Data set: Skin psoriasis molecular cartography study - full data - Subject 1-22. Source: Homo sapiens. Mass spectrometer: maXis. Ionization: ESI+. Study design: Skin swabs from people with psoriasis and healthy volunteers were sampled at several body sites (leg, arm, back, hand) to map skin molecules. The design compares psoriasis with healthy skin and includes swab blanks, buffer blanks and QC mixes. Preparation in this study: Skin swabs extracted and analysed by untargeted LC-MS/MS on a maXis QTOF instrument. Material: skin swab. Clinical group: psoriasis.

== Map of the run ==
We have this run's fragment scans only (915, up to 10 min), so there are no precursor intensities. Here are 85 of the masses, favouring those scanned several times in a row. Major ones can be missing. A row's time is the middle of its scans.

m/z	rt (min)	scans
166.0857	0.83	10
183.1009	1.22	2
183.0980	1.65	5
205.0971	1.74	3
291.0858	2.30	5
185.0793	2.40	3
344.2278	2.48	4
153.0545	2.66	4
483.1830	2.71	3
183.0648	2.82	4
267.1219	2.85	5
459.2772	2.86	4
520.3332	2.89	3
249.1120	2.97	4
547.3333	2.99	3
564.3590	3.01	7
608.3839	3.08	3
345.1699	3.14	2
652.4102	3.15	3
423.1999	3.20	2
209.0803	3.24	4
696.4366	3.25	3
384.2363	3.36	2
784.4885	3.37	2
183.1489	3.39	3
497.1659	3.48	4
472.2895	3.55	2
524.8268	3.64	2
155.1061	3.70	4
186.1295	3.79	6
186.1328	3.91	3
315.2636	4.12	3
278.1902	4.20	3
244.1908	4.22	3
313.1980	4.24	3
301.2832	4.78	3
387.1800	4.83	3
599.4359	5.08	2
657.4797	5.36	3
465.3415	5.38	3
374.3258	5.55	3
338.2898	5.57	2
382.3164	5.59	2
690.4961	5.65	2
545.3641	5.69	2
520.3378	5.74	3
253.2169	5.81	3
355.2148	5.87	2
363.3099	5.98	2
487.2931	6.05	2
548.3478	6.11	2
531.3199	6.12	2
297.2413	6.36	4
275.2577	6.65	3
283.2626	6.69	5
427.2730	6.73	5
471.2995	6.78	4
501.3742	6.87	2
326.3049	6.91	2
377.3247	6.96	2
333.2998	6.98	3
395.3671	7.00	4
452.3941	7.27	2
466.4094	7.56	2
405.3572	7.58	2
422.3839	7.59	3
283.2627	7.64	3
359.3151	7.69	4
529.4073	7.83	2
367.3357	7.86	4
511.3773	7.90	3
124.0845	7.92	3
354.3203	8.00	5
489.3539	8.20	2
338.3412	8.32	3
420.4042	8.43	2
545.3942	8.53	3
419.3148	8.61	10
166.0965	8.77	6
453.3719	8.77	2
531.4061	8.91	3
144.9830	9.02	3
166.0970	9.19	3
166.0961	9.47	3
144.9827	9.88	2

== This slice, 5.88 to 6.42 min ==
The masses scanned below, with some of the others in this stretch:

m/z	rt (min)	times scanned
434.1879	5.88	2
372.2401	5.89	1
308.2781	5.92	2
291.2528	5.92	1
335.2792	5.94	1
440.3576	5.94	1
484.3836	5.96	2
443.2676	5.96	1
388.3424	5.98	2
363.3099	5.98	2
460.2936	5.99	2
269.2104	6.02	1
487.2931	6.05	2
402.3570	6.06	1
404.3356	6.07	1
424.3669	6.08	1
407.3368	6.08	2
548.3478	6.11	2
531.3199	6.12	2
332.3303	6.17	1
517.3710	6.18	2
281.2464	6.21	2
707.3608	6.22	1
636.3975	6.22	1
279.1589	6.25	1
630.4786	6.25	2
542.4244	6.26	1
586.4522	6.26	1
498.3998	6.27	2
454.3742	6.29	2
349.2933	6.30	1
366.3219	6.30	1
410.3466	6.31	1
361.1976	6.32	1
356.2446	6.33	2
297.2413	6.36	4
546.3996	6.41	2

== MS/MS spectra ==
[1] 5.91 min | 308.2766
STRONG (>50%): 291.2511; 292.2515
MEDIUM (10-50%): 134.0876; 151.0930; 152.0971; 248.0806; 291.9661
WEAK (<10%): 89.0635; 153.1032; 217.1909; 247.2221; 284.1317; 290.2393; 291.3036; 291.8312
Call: Best ion formula, uncertain: C16H38NO4+. This scan alone may not settle the call. Some main peaks are unassigned, so the spectrum may be mixed.

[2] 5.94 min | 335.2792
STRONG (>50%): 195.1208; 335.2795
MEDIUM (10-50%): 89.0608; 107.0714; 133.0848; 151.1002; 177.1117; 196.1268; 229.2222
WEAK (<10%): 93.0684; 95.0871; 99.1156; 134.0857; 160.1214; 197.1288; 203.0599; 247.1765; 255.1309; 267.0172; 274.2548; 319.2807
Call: Best ion formula, uncertain: C18H39O5+. This spectrum alone may not be enough to confirm it.

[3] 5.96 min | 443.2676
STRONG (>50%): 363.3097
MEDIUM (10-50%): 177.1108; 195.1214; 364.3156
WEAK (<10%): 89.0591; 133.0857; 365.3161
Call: Likely CCCCCCCCCCCCOCCOCCOCCOCCOS(=O)(=O)O or a close isomer (C20H42O8S, [M+H]+).
Annotated peaks: m/z 363.3097 C20H43O5+ loss of SO3 | m/z 177.1108 C8H17O4+ | m/z 133.0857 C6H13O3+ | m/z 89.0591 C4H9O2+

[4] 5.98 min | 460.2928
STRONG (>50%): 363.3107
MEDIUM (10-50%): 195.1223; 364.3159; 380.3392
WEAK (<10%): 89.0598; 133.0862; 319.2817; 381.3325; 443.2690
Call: Comes out with scan 3, and the two masses fit one molecule, C20H42O8S, as [M+H]+ there and [M+NH4]+ here. [M+NH4]+ of C20H42O8S; a weak lead is CCCCCCCCCCCCOCCOCCOCCOCCOS(=O)(=O)O or something close to it.
Annotated peaks: m/z 443.2690 C20H43O8S+ loss of NH3 | m/z 363.3107 C20H43O5+ loss of H3NO3S | m/z 319.2817 C18H39O4+ | m/z 195.1223 C8H19O5+ | m/z 133.0862 C6H13O3+ | m/z 89.0598 C4H9O2+

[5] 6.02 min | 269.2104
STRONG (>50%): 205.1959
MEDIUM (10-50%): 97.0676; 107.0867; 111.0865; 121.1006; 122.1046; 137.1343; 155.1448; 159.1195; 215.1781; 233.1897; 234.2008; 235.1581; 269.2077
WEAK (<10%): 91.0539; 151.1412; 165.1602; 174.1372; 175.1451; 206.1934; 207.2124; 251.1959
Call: Ion formula C16H29O3+; adduct and structure open.
Annotated peaks: m/z 269.2077 C16H29O3+ (precursor) | m/z 233.1897 C16H25O+ loss of 2 H2O | m/z 215.1781 C16H23+ loss of 3 H2O | m/z 205.1959 C15H25+ loss of CH2O2 + H2O | m/z 121.1006 C9H13+ | m/z 107.0867 C8H11+ | m/z 91.0539 C7H7+

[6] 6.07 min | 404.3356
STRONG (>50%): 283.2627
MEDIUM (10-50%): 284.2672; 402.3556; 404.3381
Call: C22H46NO5+; most likely C22H42O5 as [M+NH4]+. No structure assigned.
Annotated peaks: m/z 404.3381 C22H46NO5+ (precursor) | m/z 283.2627 C18H35O2+
Structure candidates for C22H42O5 [M+NH4]+, most likely first: 2-(2-acetyloxyethoxy)ethyl hexadecanoate, CCCCCCCCCCCCCCCC(=O)OCCOCCOC(C)=O, p=0.50 | 2-(3-methoxy-3-oxopropoxy)ethyl hexadecanoate, CCCCCCCCCCCCCCCC(=O)OCCOCCC(=O)OC, p=0.07 | not listed, p=0.43

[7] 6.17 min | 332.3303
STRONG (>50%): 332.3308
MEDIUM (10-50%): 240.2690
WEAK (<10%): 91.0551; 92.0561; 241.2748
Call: [M]+ of C23H42N: Benzyl-dimethyl-tetradecylammonium, CCCCCCCCCCCCCC[N+](C)(C)Cc1ccccc1, or an isomer much like it.
Annotated peaks: m/z 332.3308 C23H42N+ (precursor) | m/z 240.2690 C16H34N+ loss of C7H8 | m/z 91.0551 C7H7+

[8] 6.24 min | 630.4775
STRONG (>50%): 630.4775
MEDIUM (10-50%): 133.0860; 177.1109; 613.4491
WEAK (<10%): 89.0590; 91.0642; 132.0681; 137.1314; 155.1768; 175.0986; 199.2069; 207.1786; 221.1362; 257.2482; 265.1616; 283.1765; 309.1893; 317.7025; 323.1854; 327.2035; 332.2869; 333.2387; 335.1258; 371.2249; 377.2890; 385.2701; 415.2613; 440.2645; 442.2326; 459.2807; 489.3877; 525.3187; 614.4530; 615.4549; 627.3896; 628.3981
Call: Best ion formula, uncertain: C31H68NO11+.
Annotated peaks: m/z 630.4775 C31H68NO11+ (precursor) | m/z 613.4491 C31H65O11+ loss of NH3 | m/z 459.2807 C20H43O11+ | m/z 371.2249 C16H35O9+ | m/z 323.1854 C18H27O5+ | m/z 309.1893 C14H29O7+ | m/z 283.1765 C12H27O7+ | m/z 257.2482 C16H33O2+ | m/z 199.2069 C13H27O+ | m/z 177.1109 C8H17O4+ | m/z 175.0986 C11H13NO+• | m/z 137.1314 C10H17+ | m/z 133.0860 C6H13O3+ | m/z 89.0590 C4H9O2+
Structure candidates for C31H64O11 [M+NH4]+, most likely first: CCCCCCCCCCCOCCOCCOCCOCCOCCOCCOCCOCCOCCOCCO, p=0.14 | not listed, p=0.86

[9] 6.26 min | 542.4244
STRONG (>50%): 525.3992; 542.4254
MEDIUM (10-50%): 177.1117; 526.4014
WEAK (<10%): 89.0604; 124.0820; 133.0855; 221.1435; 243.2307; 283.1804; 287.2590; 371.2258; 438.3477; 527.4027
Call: C27H60NO9+; most likely C27H56O9 as [M+NH4]+. No structure assigned.
Annotated peaks: m/z 542.4254 C27H60NO9+ (precursor) | m/z 525.3992 C27H57O9+ loss of NH3 | m/z 371.2258 C16H35O9+ | m/z 287.2590 C17H35O3+ | m/z 243.2307 C15H31O2+ | m/z 177.1117 C8H17O4+ | m/z 133.0855 C6H13O3+ | m/z 89.0604 C4H9O2+
Structure candidates for C27H56O9 [M+NH4]+, most likely first: CCCCCCCCCCCOCCOCCOCCOCCOCCOCCOCCOCCO, p=0.44 | CC(C)CCCCCCCCOCCOCCOCCOCCOCCOCCOCCOCCO (in silico), p=0.03 | not listed, p=0.53

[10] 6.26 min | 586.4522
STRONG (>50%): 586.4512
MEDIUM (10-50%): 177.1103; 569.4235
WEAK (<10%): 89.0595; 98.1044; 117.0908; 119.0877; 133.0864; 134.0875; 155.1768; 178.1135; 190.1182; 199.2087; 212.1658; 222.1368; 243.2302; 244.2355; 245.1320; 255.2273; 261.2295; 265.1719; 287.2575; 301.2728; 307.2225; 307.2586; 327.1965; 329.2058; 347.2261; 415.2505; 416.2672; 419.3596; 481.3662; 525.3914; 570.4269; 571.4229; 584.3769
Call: Best ion formula, uncertain: C29H64NO10+.

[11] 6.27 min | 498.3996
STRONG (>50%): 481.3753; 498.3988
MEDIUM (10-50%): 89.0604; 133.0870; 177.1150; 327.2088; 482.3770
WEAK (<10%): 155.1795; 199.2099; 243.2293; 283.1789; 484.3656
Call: Ion formula C25H56NO8+; adduct and structure open. Class: Organooxygen compounds.
Annotated peaks: m/z 498.3988 C25H56NO8+ (precursor) | m/z 481.3753 C25H53O8+ loss of NH3 | m/z 177.1150 C11H15NO+• | m/z 155.1795 C11H23+ | m/z 133.0870 C6H13O3+ | m/z 89.0604 C4H9O2+

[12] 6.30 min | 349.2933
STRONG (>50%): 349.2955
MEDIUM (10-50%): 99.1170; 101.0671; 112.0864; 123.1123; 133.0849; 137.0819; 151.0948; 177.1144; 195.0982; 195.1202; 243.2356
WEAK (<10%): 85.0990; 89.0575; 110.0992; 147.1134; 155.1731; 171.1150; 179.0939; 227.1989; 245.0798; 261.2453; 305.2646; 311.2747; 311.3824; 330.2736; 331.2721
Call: C19H41O5+; most likely C19H40O5 as [M+H]+. No structure assigned.

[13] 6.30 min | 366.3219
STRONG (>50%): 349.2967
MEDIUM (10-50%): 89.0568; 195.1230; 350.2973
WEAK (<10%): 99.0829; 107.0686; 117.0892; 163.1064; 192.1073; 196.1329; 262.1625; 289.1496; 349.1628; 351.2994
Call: Elutes with scan 12, and together they fit one molecule, C19H40O5, as [M+H]+ there and [M+NH4]+ here. So this ion is probably C19H44NO5+.
Annotated peaks: m/z 349.2967 C19H41O5+ loss of NH3 | m/z 195.1230 C8H19O5+

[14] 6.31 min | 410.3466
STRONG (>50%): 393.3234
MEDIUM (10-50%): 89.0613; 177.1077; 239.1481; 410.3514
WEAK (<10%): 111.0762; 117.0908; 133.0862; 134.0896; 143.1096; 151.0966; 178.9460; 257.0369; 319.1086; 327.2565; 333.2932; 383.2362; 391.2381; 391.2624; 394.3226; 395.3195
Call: C21H48NO6+; most likely C21H44O6 as [M+NH4]+. No structure assigned. This scan alone may not settle the call.
Annotated peaks: m/z 410.3514 C21H48NO6+ (precursor) | m/z 393.3234 C21H45O6+ loss of NH3 | m/z 239.1481 C10H23O6+ | m/z 151.0966 C6H15O4+ | m/z 117.0908 C6H13O2+
Structure candidates for C21H44O6 [M+NH4]+, most likely first: 2-[2-[2-[2-(2-undecoxyethoxy)ethoxy]ethoxy]ethoxy]ethanol, CCCCCCCCCCCOCCOCCOCCOCCOCCO, p=0.41 | CC(C)CCCCCCCCOCCOCCOCCOCCOCCO, p=0.08 | CCC(C)CCCCCCCOCCOCCOCCOCCOCCO, p=0.06 | CCCCCCCC(C)CCOCCOCCOCCOCCOCCO, p=0.03 | not listed, p=0.42

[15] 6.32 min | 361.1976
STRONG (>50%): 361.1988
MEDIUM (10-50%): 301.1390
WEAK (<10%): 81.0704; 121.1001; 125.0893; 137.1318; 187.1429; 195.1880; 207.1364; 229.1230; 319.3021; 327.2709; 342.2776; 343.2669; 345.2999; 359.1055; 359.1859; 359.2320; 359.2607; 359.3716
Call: Best ion formula, uncertain: C19H30NaO5+. This ion alone may not settle the call.

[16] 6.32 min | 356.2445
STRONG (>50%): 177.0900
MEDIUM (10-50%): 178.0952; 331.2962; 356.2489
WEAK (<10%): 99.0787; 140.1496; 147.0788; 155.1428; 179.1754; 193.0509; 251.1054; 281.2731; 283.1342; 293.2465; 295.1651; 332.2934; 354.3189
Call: [M+NH4]+ of C19H30O5: Piperonyl butoxide, CCCCOCCOCCOCc1cc2c(cc1CCC)OCO2, or an isomer much like it.
Annotated peaks: m/z 193.0509 C10H9O4+ | m/z 177.0900 C11H13O2+ | m/z 155.1428 C10H19O+
Structure candidates for C19H30O5 [M+NH4]+, most likely first: Piperonyl butoxide, CCCCOCCOCCOCc1cc2c(cc1CCC)OCO2, p=0.47 | CCCCOCCOCCOCc1cc2c(cc1C(C)C)OCO2, p=0.05 | not listed, p=0.48

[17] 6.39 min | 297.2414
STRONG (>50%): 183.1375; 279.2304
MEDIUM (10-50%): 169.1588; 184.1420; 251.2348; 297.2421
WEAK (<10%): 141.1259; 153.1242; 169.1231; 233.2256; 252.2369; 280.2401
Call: Ion formula C18H33O3+; adduct and structure open.
Annotated peaks: m/z 297.2421 C18H33O3+ (precursor) | m/z 279.2304 C18H31O2+ loss of H2O | m/z 251.2348 C17H31O+ loss of CH2O2 | m/z 233.2256 C17H29+ loss of CH2O2 + H2O | m/z 183.1375 C11H19O2+ | m/z 169.1588 C11H21O+ | m/z 169.1231 C10H17O2+

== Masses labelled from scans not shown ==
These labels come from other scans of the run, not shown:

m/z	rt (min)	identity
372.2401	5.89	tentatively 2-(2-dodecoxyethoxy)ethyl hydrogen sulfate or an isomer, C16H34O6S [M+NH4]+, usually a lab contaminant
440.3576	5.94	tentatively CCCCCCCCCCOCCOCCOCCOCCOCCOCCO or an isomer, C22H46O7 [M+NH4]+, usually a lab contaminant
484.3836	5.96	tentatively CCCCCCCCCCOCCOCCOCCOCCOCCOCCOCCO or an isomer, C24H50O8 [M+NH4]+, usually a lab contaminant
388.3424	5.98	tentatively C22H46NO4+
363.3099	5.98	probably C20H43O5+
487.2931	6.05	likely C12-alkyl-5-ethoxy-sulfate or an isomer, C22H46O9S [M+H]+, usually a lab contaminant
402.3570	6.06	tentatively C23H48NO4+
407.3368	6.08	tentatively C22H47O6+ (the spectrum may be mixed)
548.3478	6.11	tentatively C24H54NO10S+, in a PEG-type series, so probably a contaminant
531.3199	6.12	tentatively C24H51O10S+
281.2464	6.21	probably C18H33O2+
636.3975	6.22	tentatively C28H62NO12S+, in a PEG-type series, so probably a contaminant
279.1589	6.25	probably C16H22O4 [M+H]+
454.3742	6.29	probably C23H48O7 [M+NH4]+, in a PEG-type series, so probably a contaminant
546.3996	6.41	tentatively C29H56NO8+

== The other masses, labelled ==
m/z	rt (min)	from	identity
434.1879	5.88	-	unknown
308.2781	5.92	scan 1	tentatively C16H38NO4+ (the spectrum may be mixed)
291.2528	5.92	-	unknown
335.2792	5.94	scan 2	tentatively C18H39O5+
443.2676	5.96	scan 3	likely CCCCCCCCCCCCOCCOCCOCCOCCOS(=O)(=O)O or an isomer, C20H42O8S [M+H]+, usually a lab contaminant
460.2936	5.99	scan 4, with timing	probably [M+NH4]+ of the molecule that gives 443.2676 (likely CCCCCCCCCCCCOCCOCCOCCOCCOS(=O)(=O)O or an isomer), usually a lab contaminant
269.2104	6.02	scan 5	C16H29O3+
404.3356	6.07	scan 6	probably C22H42O5 [M+NH4]+
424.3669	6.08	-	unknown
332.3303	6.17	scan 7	Benzyl-dimethyl-tetradecylammonium or an isomer, C23H42N [M]+, usually a lab contaminant
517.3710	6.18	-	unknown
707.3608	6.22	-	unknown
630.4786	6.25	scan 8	tentatively C31H68NO11+, in a PEG-type series, so probably a contaminant
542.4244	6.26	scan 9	probably C27H56O9 [M+NH4]+, in a PEG-type series, so probably a contaminant
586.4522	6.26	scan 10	tentatively C29H64NO10+, in a PEG-type series, so probably a contaminant
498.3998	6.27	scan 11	C25H56NO8+, in a PEG-type series, so probably a contaminant
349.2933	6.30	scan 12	probably C19H40O5 [M+H]+
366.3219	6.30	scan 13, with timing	probably [M+NH4]+ of the molecule that gives 349.2933 (C19H40O5)
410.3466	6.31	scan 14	probably C21H44O6 [M+NH4]+, in a PEG-type series, so probably a contaminant
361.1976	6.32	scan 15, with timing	probably [M+Na]+ of the molecule that gives 356.2446 (Piperonyl butoxide or an isomer)
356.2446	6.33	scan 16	Piperonyl butoxide or an isomer, C19H30O5 [M+NH4]+
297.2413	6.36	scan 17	C18H33O3+

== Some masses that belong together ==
- At 5.96 min, 2 masses probably come from one molecule, likely CCCCCCCCCCCCOCCOCCOCCOCCOS(=O)(=O)O or an isomer (C20H42O8S), usually a lab contaminant: 443.2676 [M+H]+ and 460.2936 [M+NH4]+.
- At 6.30 min, 2 masses probably come from one molecule, C19H40O5: 349.2933 [M+H]+ and 366.3219 [M+NH4]+.
- At 6.33 min, 2 masses probably come from one molecule, Piperonyl butoxide or an isomer (C19H30O5): 356.2446 [M+NH4]+ and 361.1976 [M+Na]+.